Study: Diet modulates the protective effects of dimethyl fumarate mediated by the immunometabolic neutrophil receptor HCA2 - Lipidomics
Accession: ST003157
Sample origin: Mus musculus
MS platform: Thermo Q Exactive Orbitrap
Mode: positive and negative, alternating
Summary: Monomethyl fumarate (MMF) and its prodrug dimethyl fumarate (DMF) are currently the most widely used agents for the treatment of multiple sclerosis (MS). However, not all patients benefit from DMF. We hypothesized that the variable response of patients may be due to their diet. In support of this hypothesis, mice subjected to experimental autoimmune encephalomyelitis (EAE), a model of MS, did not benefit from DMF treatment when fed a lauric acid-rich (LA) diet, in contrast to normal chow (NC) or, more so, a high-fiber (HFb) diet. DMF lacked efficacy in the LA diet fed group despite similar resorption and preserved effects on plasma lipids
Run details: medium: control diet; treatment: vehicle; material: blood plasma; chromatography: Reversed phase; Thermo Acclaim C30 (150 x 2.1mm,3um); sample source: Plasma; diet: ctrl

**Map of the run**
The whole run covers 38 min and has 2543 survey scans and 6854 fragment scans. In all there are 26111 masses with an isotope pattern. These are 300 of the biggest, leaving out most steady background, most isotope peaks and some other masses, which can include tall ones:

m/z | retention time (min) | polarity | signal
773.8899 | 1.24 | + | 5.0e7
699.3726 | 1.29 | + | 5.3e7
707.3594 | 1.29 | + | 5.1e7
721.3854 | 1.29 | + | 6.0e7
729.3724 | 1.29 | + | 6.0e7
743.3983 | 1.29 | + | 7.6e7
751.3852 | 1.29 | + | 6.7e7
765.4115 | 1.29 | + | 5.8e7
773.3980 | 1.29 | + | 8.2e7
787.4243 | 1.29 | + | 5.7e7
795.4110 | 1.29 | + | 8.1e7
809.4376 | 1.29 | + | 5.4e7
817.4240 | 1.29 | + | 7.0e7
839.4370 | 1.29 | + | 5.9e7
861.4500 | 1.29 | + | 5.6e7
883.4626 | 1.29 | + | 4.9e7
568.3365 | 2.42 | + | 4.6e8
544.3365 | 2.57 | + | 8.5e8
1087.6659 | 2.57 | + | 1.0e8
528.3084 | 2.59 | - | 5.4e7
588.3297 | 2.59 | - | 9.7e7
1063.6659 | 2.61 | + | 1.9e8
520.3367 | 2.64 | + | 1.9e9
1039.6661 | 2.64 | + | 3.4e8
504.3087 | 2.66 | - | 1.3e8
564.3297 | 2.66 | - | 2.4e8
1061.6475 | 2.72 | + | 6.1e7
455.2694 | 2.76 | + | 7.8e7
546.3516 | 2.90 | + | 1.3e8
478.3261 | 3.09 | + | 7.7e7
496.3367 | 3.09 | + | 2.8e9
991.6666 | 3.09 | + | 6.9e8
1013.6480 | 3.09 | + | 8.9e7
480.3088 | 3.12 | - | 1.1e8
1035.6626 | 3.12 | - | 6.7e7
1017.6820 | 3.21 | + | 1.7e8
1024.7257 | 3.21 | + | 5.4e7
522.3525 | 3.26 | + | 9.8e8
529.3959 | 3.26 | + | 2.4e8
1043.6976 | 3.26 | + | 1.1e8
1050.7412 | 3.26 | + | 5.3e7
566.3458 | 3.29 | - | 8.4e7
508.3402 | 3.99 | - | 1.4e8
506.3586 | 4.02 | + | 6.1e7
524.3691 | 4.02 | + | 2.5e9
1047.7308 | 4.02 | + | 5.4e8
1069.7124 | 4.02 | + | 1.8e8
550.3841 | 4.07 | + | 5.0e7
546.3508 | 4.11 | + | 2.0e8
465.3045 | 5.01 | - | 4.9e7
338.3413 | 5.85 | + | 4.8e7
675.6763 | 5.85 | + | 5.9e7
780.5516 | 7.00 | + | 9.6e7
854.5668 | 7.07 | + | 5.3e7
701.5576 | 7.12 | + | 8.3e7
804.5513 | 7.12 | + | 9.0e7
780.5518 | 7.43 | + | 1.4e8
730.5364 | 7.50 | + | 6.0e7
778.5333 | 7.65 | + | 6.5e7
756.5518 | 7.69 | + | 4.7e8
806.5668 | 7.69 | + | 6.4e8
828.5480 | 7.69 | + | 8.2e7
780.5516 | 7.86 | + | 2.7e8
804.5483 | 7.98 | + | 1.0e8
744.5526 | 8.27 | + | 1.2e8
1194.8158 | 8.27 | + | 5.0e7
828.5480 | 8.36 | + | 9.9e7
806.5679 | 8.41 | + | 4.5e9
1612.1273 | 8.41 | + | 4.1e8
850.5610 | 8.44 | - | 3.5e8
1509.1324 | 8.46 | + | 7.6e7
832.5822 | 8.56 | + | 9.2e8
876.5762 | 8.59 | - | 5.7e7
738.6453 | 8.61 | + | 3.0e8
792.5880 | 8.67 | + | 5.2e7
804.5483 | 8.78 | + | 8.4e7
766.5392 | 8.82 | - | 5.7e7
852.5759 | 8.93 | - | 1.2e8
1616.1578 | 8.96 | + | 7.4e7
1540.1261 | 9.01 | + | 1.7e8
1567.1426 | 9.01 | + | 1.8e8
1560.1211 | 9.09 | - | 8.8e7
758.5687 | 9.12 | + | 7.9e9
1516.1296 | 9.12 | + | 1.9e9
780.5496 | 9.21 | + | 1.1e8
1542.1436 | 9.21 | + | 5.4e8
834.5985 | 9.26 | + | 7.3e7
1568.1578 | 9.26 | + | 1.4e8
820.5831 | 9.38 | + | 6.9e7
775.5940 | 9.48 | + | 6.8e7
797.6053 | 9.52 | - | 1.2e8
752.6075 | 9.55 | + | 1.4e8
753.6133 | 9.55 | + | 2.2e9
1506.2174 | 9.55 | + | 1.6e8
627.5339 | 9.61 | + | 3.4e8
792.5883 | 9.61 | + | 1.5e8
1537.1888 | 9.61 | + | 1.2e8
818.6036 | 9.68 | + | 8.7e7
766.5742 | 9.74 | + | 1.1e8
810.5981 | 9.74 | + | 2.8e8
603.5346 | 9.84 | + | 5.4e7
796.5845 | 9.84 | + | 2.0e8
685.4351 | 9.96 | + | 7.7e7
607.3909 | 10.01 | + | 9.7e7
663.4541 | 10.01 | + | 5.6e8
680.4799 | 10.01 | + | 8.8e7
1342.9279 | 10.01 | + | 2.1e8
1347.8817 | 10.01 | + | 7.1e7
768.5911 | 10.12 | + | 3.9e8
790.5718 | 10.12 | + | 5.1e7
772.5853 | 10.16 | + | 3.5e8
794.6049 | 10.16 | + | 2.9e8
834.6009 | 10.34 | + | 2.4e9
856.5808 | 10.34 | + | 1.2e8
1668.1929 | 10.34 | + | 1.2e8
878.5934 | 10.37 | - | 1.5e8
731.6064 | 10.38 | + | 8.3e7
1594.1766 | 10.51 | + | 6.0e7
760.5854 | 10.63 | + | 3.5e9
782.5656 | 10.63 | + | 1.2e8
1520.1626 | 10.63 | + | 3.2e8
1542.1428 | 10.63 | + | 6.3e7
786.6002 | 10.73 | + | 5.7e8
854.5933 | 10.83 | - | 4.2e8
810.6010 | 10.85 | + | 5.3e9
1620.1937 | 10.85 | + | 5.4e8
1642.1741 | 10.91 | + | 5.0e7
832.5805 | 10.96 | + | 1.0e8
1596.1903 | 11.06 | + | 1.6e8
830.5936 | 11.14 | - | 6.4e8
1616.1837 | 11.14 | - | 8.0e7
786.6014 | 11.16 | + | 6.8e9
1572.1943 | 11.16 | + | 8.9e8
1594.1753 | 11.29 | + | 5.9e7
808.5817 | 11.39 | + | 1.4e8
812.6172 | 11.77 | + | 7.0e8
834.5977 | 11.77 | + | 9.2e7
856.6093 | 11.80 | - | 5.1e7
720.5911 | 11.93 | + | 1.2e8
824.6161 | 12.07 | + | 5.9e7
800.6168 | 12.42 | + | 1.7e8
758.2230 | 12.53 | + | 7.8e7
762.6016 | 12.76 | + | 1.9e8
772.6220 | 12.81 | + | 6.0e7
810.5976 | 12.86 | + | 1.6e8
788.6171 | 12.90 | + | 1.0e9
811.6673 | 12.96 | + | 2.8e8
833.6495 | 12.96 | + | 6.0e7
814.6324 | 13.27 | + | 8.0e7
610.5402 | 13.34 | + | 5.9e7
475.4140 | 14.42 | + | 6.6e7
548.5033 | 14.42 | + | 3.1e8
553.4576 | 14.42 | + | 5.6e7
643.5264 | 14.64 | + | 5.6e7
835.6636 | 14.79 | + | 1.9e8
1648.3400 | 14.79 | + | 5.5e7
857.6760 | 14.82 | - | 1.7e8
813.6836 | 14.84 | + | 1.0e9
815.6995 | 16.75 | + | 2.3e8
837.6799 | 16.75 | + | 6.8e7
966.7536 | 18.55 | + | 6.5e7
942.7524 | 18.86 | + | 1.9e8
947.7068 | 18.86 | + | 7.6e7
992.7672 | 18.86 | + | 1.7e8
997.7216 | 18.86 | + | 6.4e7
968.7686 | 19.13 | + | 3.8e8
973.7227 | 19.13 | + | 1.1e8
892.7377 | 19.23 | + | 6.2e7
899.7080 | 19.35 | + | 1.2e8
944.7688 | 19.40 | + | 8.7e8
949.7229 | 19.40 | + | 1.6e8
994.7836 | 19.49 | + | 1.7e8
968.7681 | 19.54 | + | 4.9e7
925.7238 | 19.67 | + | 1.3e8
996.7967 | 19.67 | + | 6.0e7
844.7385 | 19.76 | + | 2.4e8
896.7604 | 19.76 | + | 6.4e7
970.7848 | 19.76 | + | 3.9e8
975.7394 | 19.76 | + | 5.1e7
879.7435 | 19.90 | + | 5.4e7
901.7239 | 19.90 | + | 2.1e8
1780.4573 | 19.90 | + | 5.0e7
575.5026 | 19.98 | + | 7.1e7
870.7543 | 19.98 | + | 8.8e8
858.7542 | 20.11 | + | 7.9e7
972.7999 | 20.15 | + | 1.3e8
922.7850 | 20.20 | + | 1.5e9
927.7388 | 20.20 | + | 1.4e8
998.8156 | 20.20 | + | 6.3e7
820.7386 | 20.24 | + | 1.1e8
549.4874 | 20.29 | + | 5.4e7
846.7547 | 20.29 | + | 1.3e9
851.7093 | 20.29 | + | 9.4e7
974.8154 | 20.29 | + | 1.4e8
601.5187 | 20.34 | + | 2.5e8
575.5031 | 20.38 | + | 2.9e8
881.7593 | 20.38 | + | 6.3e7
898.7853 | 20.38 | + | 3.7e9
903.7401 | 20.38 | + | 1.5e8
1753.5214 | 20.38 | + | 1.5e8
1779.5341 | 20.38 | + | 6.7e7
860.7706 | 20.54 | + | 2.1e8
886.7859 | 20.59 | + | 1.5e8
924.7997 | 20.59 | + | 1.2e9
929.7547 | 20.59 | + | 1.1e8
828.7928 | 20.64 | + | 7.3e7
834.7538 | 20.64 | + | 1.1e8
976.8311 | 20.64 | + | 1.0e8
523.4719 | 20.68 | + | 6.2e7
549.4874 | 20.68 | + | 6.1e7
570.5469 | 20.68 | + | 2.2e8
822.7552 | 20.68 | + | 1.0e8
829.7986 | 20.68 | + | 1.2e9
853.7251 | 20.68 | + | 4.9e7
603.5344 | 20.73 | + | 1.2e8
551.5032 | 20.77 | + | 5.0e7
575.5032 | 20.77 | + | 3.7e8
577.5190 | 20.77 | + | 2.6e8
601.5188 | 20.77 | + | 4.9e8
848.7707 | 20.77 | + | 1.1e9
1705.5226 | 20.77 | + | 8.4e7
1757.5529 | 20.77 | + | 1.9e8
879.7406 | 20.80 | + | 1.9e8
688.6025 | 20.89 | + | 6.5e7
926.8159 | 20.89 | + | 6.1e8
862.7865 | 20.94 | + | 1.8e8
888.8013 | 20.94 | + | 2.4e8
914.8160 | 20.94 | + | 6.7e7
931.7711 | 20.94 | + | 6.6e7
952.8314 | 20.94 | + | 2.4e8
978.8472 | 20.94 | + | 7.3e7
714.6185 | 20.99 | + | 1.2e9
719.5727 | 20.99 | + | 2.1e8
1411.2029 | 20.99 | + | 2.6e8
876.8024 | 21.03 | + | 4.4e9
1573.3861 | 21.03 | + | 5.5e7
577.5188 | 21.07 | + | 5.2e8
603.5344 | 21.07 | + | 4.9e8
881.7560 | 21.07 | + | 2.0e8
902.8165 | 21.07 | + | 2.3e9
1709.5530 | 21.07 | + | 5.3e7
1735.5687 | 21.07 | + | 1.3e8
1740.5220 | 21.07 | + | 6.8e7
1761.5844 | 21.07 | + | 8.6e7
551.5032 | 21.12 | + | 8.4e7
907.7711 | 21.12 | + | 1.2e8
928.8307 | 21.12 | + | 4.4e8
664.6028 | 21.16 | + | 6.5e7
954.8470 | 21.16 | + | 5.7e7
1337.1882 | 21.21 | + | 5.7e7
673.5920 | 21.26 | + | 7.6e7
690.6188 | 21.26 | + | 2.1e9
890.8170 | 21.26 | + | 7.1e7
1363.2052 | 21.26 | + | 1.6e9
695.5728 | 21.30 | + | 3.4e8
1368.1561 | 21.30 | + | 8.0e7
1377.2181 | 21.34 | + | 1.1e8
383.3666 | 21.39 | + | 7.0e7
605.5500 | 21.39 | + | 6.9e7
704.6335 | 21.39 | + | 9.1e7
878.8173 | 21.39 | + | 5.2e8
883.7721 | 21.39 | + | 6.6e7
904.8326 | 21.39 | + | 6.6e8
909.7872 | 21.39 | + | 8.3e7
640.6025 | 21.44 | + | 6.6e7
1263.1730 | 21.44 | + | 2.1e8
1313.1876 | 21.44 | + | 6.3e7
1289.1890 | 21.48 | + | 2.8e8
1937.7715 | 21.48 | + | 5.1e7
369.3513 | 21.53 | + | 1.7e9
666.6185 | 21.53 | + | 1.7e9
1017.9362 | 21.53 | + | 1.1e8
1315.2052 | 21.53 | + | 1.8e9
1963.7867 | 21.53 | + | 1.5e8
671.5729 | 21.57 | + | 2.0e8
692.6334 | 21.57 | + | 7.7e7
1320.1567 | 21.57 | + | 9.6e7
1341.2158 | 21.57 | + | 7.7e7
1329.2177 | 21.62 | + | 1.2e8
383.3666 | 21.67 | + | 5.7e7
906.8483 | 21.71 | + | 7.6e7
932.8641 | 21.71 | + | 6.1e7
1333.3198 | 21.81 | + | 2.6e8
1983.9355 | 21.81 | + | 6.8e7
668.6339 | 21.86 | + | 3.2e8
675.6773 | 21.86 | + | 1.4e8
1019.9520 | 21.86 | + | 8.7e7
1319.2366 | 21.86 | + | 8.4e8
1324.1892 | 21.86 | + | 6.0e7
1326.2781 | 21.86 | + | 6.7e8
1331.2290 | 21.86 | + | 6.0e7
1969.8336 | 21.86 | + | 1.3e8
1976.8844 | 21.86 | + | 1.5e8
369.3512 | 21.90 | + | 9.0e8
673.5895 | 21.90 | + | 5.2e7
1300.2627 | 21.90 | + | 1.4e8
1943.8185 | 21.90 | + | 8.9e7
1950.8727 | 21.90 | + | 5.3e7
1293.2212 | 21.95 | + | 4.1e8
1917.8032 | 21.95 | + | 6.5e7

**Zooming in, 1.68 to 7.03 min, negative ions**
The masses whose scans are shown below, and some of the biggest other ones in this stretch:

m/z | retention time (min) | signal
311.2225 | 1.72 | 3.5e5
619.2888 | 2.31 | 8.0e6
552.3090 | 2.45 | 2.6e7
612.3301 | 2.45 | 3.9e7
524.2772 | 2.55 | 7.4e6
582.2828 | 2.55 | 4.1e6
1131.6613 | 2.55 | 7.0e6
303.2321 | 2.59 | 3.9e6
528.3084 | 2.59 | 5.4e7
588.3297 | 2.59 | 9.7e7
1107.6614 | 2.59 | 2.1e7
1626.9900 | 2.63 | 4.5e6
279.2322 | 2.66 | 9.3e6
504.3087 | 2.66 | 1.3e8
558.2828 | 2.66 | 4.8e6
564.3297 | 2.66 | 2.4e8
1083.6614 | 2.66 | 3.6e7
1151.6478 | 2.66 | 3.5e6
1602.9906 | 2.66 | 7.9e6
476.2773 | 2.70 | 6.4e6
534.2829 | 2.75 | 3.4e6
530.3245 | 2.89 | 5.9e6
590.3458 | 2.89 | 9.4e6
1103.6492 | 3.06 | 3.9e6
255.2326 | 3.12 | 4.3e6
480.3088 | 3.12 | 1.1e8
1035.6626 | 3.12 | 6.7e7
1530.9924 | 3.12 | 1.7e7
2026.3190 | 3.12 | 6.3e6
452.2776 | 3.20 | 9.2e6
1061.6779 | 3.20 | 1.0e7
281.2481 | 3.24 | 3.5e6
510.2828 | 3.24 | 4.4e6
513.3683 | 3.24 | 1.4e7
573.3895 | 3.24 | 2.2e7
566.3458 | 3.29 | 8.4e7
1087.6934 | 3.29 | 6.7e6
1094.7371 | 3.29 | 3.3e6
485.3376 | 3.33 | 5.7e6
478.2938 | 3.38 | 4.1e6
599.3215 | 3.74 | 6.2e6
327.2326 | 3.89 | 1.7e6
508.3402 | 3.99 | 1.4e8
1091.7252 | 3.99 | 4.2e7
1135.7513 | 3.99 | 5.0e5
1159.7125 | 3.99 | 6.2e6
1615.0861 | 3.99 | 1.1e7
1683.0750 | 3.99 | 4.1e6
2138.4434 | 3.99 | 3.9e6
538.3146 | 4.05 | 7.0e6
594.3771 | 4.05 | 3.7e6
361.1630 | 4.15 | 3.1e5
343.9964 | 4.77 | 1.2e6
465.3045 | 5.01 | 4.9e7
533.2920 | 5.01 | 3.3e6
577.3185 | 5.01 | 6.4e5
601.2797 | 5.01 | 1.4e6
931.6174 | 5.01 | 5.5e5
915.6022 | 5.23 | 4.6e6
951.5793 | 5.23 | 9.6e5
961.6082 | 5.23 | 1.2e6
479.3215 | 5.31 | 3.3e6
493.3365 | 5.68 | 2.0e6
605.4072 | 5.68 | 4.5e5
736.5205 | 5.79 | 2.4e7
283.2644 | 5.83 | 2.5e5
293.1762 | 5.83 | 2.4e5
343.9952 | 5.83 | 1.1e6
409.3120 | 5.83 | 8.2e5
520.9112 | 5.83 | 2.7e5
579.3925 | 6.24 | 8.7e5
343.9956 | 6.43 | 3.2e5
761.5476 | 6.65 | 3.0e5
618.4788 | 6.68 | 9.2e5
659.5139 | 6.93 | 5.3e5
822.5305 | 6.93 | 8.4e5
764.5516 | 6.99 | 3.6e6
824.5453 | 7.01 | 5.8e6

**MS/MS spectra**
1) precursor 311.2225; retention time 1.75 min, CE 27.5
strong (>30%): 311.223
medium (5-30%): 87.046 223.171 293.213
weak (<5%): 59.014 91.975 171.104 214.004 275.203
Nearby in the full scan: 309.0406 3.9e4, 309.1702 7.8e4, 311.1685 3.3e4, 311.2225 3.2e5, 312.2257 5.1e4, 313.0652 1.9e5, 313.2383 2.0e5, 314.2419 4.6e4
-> Ion C18H31O4-, likely [M-H]- of C18H32O4; structure open.
Assigned peaks:
  59.014: C2H3O2-
  87.046: C4H7O2-
  171.104: C9H15O3-
  223.171: C14H23O2- (C4H8O2 lost)
  275.203: C18H27O2- (2 H2O lost)
  293.213: C18H29O3- (H2O lost)
  311.223: precursor

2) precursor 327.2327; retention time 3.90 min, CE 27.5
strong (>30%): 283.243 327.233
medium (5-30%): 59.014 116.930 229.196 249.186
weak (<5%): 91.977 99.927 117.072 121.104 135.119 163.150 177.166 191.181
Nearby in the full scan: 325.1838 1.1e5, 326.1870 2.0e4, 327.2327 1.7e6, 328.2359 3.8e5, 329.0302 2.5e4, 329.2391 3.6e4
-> [M-H]- of FA 22:6, C22H32O2.
Assigned peaks:
  59.014: C2H3O2-
  117.072: C9H9-
  135.119: C10H15-
  163.150: C12H19-
  177.166: C13H21-
  191.181: C14H23-
  229.196: C17H25- (C5H6O2 lost)
  249.186: C16H25O2- (C6H6 lost)
  283.243: C21H31- (CO2 lost)
  327.233: precursor

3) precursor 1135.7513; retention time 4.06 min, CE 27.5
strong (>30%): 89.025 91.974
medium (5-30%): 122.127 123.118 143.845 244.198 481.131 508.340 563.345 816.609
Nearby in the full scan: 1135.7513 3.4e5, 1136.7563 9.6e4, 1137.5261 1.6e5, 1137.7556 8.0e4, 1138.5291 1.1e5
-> Small ions: 123.118 C9H15-, 89.025 C3H5O3-.

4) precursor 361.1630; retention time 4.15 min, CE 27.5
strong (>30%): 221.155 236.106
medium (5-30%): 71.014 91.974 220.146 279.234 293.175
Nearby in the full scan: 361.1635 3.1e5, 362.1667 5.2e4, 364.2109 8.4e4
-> Ion C18H26NaO6-, likely [M-H+HCOONa]- of C17H26O4; structure open. Another ion of the same compound would help confirm this.
Assigned peaks:
  71.014: C3H3O2-
  221.155: C14H21O2-
  236.106: C13H16O4-•

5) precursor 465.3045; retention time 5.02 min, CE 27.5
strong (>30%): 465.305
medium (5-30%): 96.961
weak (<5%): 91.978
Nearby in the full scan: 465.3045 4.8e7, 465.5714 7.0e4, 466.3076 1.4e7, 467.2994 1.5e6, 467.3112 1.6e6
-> Likely cholesterol sulfate, CC(C)CCCC(C)C1CCC2C3CC=C4CC(OS(=O)(=O)O)CCC4(C)C3CCC12C or a close isomer (C27H46O4S, [M-H]-).
Candidates for C27H46O4S [M-H]-, with the chance of each:
  cholesterol sulfate, CC(C)CCCC(C)C1CCC2C3CC=C4CC(OS(=O)(=O)O)CCC4(C)C3CCC12C: 41%
  CC(CCC(C)(C)C)C1CCC2C3CC=C4CC(OS(=O)(=O)O)CCC4(C)C3CCC12C: 5%
  other: 54%
Assigned peaks:
  96.961: HO4S-
  465.305: precursor

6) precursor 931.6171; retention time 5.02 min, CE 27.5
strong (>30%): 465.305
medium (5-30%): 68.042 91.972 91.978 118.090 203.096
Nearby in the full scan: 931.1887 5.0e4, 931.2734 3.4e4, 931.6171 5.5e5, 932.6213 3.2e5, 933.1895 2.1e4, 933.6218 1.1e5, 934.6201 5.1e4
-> Elutes with scan 5, and the two masses fit one molecule, C27H46O4S, as [M-H]- there and [2M-H]- here. So this ion is probably C54H91O8S2-.

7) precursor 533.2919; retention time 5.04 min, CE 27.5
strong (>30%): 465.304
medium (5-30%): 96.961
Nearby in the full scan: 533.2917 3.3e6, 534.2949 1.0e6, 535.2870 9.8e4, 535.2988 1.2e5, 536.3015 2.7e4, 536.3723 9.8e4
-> Comes out with scan 5, and the two masses fit one molecule, C27H46O4S, as [M-H]- there and [M-H+HCOONa]- here. Likely cholesterol sulfate, CC(C)CCCC(C)C1CCC2C3CC=C4CC(OS(=O)(=O)O)CCC4(C)C3CCC12C or a close isomer (C27H46O4S, [M-H+HCOONa]-). Class: Steroids and steroid derivatives. Another ion of the same compound would help confirm this.
Assigned peaks:
  96.961: HO4S-

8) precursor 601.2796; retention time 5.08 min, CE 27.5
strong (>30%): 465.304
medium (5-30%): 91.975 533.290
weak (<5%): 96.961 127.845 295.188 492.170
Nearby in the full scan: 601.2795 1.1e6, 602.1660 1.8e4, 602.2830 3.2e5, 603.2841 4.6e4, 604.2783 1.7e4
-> Formula candidates: C28H45N2O10S-, score 0.14.

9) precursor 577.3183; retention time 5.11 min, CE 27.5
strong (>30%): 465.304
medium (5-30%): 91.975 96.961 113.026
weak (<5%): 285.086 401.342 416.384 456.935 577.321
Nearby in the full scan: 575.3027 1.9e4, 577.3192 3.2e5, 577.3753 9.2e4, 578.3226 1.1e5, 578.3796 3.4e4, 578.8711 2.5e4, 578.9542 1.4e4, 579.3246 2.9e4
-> Small ions: 113.026 C5H5O3-. Formula candidates: C32H51O5P2-, score 0.13.

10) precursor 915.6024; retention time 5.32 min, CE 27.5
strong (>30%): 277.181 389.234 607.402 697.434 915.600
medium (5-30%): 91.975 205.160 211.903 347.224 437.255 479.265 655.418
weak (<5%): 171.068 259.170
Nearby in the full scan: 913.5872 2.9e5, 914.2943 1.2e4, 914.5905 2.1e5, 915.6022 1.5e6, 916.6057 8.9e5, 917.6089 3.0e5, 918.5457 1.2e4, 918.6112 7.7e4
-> Tentatively CC(C)(C)c1cc(CCC(=O)OCC(CO)(COC(=O)CCc2cc(C(C)(C)C)c(O)c(C(C)(C)C)c2)COC(=O)CCc2cc(C(C)(C)C)c(O)c(C(C)(C)C)c2)cc(C(C)(C)C)c1O or a related isomer (C56H84O10, [M-H]-). Class: Benzene and substituted derivatives.
Candidates for C56H84O10 [M-H]-, with the chance of each:
  CC(C)(C)c1cc(CCC(=O)OCC(CO)(COC(=O)CCc2cc(C(C)(C)C)c(O)c(C(C)(C)C)c2)COC(=O)CCc2cc(C(C)(C)C)c(O)c(C(C)(C)C)c2)cc(C(C)(C)C)c1O: 43%
  other: 57%
Assigned peaks:
  171.068: C8H11O4-
  205.160: C14H21O-
  259.170: C17H23O2-
  277.181: C17H25O3-
  347.224: C21H31O4-
  389.234: C23H33O5-
  437.255: C24H37O7-
  479.265: C26H39O8-
  607.402: C38H55O6-
  697.434: C41H61O9-
  915.600: precursor

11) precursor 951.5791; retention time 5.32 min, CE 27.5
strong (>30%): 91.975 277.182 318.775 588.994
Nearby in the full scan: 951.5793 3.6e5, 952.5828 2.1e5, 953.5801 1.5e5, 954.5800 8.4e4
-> Comes out with scan 10, and together they fit one molecule, C56H84O10, as [M-H]- there and [M+Cl]- here. So this ion is probably C56H84ClO10-.
Assigned peaks:
  277.182: C17H25O3-

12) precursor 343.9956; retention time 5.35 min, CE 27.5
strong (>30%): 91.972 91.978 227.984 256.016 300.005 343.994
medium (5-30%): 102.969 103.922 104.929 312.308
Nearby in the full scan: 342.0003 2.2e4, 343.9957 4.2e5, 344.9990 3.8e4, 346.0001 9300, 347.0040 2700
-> Mass differences fit CO2 to 300.005. Formula candidates: C7H11N3O9PS-, score 0.30.

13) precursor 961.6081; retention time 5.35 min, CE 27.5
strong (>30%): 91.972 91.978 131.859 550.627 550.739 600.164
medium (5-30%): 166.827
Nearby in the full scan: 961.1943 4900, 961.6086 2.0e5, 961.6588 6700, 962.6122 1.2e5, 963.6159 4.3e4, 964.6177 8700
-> Comes out with scan 10, and together they fit one molecule, C56H84O10, as [M-H]- there and [M+HCOO]- here. So this ion is probably C57H85O12-.

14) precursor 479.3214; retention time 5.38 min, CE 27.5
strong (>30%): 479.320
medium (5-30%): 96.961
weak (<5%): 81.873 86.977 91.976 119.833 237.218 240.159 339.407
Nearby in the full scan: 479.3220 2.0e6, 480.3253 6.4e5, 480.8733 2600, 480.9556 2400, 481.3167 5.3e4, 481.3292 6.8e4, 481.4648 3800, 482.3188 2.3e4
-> Tentatively CC(C)C(C)CCC(C)C1CCC2C3CC=C4CC(OS(=O)(=O)O)CCC4(C)C3CCC12C or a related isomer (C28H48O4S, [M-H]-).
Candidates for C28H48O4S [M-H]-, with the chance of each:
  CC(C)C(C)CCC(C)C1CCC2C3CC=C4CC(OS(=O)(=O)O)CCC4(C)C3CCC12C: 17%
  CC1CCC2(C)C(=CCC3C2CCC2(C)C(C(C)CCC(OS(=O)(=O)O)C(C)C)CCC32)C1: 4%
  CC(C)CCCC(C)C1CCC2C1(C)CCC1C3(C)CCC(OS(=O)(=O)O)CC3=CCC12C: 4%
  C=C(CCC(C)C1CCC2C3CCC4CC(OS(=O)(=O)O)CCC4(C)C3CCC12C)C(C)C: 4%
  other: 71%
Assigned peaks:
  96.961: HO4S-
  479.320: precursor

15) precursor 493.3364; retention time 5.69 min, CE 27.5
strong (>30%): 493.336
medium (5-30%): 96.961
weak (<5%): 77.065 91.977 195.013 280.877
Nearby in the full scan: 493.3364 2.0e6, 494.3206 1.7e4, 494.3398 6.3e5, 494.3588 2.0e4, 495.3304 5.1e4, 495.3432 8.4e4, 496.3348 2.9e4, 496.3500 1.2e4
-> Likely beta-Sitosteryl sulfate, CCC(CCC(C)C1CCC2C3CC=C4CC(OS(=O)(=O)O)CCC4(C)C3CCC12C)C(C)C or a close isomer (C29H50O4S, [M-H]-).
Candidates for C29H50O4S [M-H]-, with the chance of each:
  beta-Sitosteryl sulfate, CCC(CCC(C)C1CCC2C3CC=C4CC(OS(=O)(=O)O)CCC4(C)C3CCC12C)C(C)C: 37%
  CCC(CCC(C)C1CCC2C3=CCC4CC(OS(=O)(=O)O)CCC4(C)C3CCC21C)C(C)C: 11%
  CC(C)CCCC(C)C1CCC2(C)C3CC=C4CC(OS(=O)(=O)O)CCC4(C)C3(C)CCC12C: 10%
  CCC(CCC(C)C1CCC2C3C=CC4CC(OS(=O)(=O)O)CCC4(C)C3CCC12C)C(C)C: 5%
  other: 37%
Assigned peaks:
  96.961: HO4S-
  195.013: C9H7O3S-
  493.336: precursor

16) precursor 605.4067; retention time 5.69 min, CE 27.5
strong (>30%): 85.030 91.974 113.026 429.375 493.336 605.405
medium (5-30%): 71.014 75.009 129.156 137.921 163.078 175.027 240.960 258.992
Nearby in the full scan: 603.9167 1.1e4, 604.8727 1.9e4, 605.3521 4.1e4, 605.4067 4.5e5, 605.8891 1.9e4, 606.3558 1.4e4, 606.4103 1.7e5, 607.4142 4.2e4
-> Tentative composition C35H57O8-.

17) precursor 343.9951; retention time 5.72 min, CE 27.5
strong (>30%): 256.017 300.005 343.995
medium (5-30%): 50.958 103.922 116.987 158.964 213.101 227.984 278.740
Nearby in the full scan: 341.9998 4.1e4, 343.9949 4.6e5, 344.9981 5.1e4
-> Mass differences fit CO2 to 300.005.

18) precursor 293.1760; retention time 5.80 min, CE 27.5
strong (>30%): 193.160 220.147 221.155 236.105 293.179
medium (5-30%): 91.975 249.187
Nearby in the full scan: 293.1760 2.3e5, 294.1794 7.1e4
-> Likely CC(C)(C)C1=CC(O)(CCC(=O)O)C=C(C(C)(C)C)C1=O or a close isomer (C17H26O4, [M-H]-).
Candidates for C17H26O4 [M-H]-, with the chance of each:
  CC(C)(C)C1=CC(O)(CCC(=O)O)C=C(C(C)(C)C)C1=O: 43%
  other: 57%
Assigned peaks:
  193.160: C13H21O-
  220.147: C14H20O2-•
  221.155: C14H21O2- (C3H4O2 lost)
  236.105: C13H16O4-•
  249.187: C16H25O2- (CO2 lost)
  293.179: precursor

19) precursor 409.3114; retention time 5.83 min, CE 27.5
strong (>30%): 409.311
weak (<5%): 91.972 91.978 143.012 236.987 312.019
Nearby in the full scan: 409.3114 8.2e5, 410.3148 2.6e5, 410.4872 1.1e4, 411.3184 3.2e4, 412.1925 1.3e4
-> Tentative composition C28H41O2-. May be an in-source fragment.

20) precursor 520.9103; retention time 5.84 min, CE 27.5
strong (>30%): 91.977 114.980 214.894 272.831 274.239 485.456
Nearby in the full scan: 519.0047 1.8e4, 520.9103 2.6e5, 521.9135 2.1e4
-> Likely inorganic or metal-containing ion.

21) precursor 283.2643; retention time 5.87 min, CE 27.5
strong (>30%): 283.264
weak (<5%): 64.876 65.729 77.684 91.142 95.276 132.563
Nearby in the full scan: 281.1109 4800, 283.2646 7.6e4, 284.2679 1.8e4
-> Tentative composition C18H35O2-. A better scan would help confirm this.

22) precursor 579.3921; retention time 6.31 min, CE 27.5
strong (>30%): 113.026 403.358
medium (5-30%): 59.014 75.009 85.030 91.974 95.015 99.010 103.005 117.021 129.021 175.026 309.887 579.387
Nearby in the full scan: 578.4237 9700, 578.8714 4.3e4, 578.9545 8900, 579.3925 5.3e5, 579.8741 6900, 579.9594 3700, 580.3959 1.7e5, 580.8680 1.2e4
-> The ion is C33H55O8-.
Assigned peaks:
  59.014: C2H3O2-
  75.009: C2H3O3-
  85.030: C4H5O2-
  95.015: C5H3O2-
  99.010: C4H3O3-
  103.005: C3H3O4-
  113.026: C5H5O3-
  175.026: C6H7O6-
  403.358: C27H47O2-
  579.387: precursor

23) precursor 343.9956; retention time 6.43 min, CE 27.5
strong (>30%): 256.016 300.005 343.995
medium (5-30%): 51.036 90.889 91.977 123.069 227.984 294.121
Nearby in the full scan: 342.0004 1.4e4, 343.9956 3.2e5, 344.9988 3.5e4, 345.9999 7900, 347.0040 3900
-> Mass differences fit CO2 to 300.005. Formula candidates: C7H11N3O9PS-, score 0.16.

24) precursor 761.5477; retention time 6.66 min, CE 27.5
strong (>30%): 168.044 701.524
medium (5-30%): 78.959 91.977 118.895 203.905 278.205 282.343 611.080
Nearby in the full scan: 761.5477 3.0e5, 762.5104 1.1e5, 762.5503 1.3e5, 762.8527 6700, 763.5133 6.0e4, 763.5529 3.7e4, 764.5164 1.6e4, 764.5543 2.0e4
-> Ion C40H78N2O9P-, likely [M+HCOO]- of C39H77N2O7P; structure open.
Assigned peaks:
  78.959: O3P-
  168.044: C4H11NO4P-
  701.524: C38H74N2O7P- (C2H4O2 lost)

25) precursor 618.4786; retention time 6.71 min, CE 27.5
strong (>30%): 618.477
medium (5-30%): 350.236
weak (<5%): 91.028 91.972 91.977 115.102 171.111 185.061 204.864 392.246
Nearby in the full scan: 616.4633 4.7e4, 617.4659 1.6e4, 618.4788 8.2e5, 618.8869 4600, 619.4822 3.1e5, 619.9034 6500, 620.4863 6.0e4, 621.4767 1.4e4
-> Tentatively Sulfobacin A, CC(C)CCCCCCCCCCCC(O)CC(=O)NC(CS(=O)(=O)O)C(O)CCCCCCCCCCCC(C)C or a related isomer (C34H69NO6S, [M-H]-).
Assigned peaks:
  185.061: C12H9O2-
  350.236: C17H36NO4S-
  392.246: C19H38NO5S-
  618.477: precursor

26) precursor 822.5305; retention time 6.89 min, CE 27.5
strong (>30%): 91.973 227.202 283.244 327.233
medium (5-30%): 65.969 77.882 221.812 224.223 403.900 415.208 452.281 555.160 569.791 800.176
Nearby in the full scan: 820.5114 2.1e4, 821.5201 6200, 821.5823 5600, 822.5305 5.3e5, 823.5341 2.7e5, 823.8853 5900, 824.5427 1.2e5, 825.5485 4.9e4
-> Tentatively the lipid PC 36:6 (C44H76NO8P, [M+HCOO]-). A better scan would help confirm this.
Assigned peaks:
  227.202: C14H27O2-
  283.244: C21H31-

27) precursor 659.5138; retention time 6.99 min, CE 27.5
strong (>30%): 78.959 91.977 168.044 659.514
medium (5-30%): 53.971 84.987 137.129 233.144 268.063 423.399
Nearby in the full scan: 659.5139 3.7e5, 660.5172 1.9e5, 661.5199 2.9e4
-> Ion C36H72N2O6P-, likely [M-H]- of C36H73N2O6P; structure open.
Assigned peaks:
  78.959: O3P-
  168.044: C4H11NO4P-
  423.399: C26H51N2O2-
  659.514: precursor

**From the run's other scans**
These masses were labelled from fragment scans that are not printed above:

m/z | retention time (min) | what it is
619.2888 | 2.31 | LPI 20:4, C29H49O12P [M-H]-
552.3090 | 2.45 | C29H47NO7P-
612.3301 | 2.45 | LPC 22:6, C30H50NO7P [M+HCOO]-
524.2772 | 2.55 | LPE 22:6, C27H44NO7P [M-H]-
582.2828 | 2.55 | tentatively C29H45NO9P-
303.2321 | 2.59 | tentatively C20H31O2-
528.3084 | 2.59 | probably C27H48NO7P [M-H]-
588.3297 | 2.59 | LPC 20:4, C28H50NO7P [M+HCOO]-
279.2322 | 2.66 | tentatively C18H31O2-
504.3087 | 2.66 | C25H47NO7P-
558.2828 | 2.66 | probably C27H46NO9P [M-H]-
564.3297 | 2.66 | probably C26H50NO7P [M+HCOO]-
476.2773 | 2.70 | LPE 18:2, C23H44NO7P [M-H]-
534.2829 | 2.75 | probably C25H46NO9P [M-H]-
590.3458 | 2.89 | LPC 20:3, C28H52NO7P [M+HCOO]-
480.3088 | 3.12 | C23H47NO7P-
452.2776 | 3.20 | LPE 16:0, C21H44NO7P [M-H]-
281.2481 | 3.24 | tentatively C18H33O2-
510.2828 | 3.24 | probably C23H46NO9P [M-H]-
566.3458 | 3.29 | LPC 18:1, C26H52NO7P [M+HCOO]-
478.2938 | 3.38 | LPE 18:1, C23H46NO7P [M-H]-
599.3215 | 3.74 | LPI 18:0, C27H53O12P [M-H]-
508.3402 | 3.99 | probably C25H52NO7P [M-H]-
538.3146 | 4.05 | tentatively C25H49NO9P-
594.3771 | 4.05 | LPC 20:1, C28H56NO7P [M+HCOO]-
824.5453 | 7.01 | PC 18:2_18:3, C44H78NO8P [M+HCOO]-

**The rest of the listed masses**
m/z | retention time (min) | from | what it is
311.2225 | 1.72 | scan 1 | probably C18H32O4 [M-H]-
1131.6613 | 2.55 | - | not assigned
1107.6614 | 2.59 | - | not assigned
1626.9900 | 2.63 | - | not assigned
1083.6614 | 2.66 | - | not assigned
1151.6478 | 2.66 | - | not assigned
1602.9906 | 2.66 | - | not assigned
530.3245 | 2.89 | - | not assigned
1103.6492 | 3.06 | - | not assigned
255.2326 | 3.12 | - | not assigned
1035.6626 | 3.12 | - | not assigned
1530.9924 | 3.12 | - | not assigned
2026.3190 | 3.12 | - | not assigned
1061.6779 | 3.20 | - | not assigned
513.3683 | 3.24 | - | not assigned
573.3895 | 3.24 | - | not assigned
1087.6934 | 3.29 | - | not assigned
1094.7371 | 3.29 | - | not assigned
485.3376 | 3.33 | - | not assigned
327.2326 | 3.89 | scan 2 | FA 22:6, C22H32O2 [M-H]-
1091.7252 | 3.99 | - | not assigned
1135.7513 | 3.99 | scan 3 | not assigned
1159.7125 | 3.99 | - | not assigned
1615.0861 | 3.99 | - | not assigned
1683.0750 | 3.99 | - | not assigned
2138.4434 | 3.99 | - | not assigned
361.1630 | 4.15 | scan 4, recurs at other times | probably C17H26O4 [M-H+HCOONa]- (perhaps background, or a peak's tail)
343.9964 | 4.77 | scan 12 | not assigned
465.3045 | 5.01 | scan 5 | likely cholesterol sulfate or an isomer, C27H46O4S [M-H]-
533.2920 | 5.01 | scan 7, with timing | probably [M-H+HCOONa]- of the molecule that gives 465.3045 (likely cholesterol sulfate or an isomer)
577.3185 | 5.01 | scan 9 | not assigned
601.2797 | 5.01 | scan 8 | not assigned
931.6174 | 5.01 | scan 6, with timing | probably [2M-H]- of the molecule that gives 465.3045 (likely cholesterol sulfate or an isomer)
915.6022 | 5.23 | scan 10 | tentatively CC(C)(C)c1cc(CCC(=O)OCC(CO)(COC(=O)CCc2cc(C(C)(C)C)c(O)c(C(C)(C)C)c2)COC(=O)CCc2cc(C(C)(C)C)c(O)c(C(C)(C)C)c2)cc(C(C)(C)C)c1O or an isomer, C56H84O10 [M-H]-, usually a lab contaminant
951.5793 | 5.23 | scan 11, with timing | probably [M+Cl]- of the molecule that gives 915.6022 (C56H84O10), usually a lab contaminant
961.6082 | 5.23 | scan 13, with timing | probably [M+HCOO]- of the molecule that gives 915.6022 (C56H84O10), usually a lab contaminant
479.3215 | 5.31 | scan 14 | tentatively CC(C)C(C)CCC(C)C1CCC2C3CC=C4CC(OS(=O)(=O)O)CCC4(C)C3CCC12C or an isomer, C28H48O4S [M-H]-
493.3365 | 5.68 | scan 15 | likely beta-Sitosteryl sulfate or an isomer, C29H50O4S [M-H]-
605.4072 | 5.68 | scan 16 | tentatively C35H57O8-
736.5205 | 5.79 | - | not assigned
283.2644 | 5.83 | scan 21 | tentatively C18H35O2-
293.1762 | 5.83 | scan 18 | likely CC(C)(C)C1=CC(O)(CCC(=O)O)C=C(C(C)(C)C)C1=O or an isomer, C17H26O4 [M-H]-, usually a lab contaminant
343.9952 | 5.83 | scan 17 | not assigned
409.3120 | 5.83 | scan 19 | tentatively C28H41O2-
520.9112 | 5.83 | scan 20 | probably an inorganic or metal-containing ion
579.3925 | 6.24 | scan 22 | C33H55O8-
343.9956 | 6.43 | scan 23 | not assigned
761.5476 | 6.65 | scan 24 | probably C39H77N2O7P [M+HCOO]-
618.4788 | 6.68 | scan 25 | tentatively Sulfobacin A or an isomer, C34H69NO6S [M-H]-
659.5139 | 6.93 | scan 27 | probably C36H73N2O6P [M-H]-
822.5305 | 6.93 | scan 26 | tentatively PC 36:6, C44H76NO8P [M+HCOO]-
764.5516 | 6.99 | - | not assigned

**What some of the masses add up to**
- At 5.01 min, 3 masses probably come from one molecule, likely cholesterol sulfate or an isomer (C27H46O4S): 465.3045 [M-H]-, 533.2920 [M-H+HCOONa]- and 931.6174 [2M-H]-.
- At 5.23 min, 3 masses probably come from one molecule, tentatively CC(C)(C)c1cc(CCC(=O)OCC(CO)(COC(=O)CCc2cc(C(C)(C)C)c(O)c(C(C)(C)C)c2)COC(=O)CCc2cc(C(C)(C)C)c(O)c(C(C)(C)C)c2)cc(C(C)(C)C)c1O or an isomer (C56H84O10), usually a lab contaminant: 915.6022 [M-H]-, 961.6082 [M+HCOO]- and 951.5793 [M+Cl]-.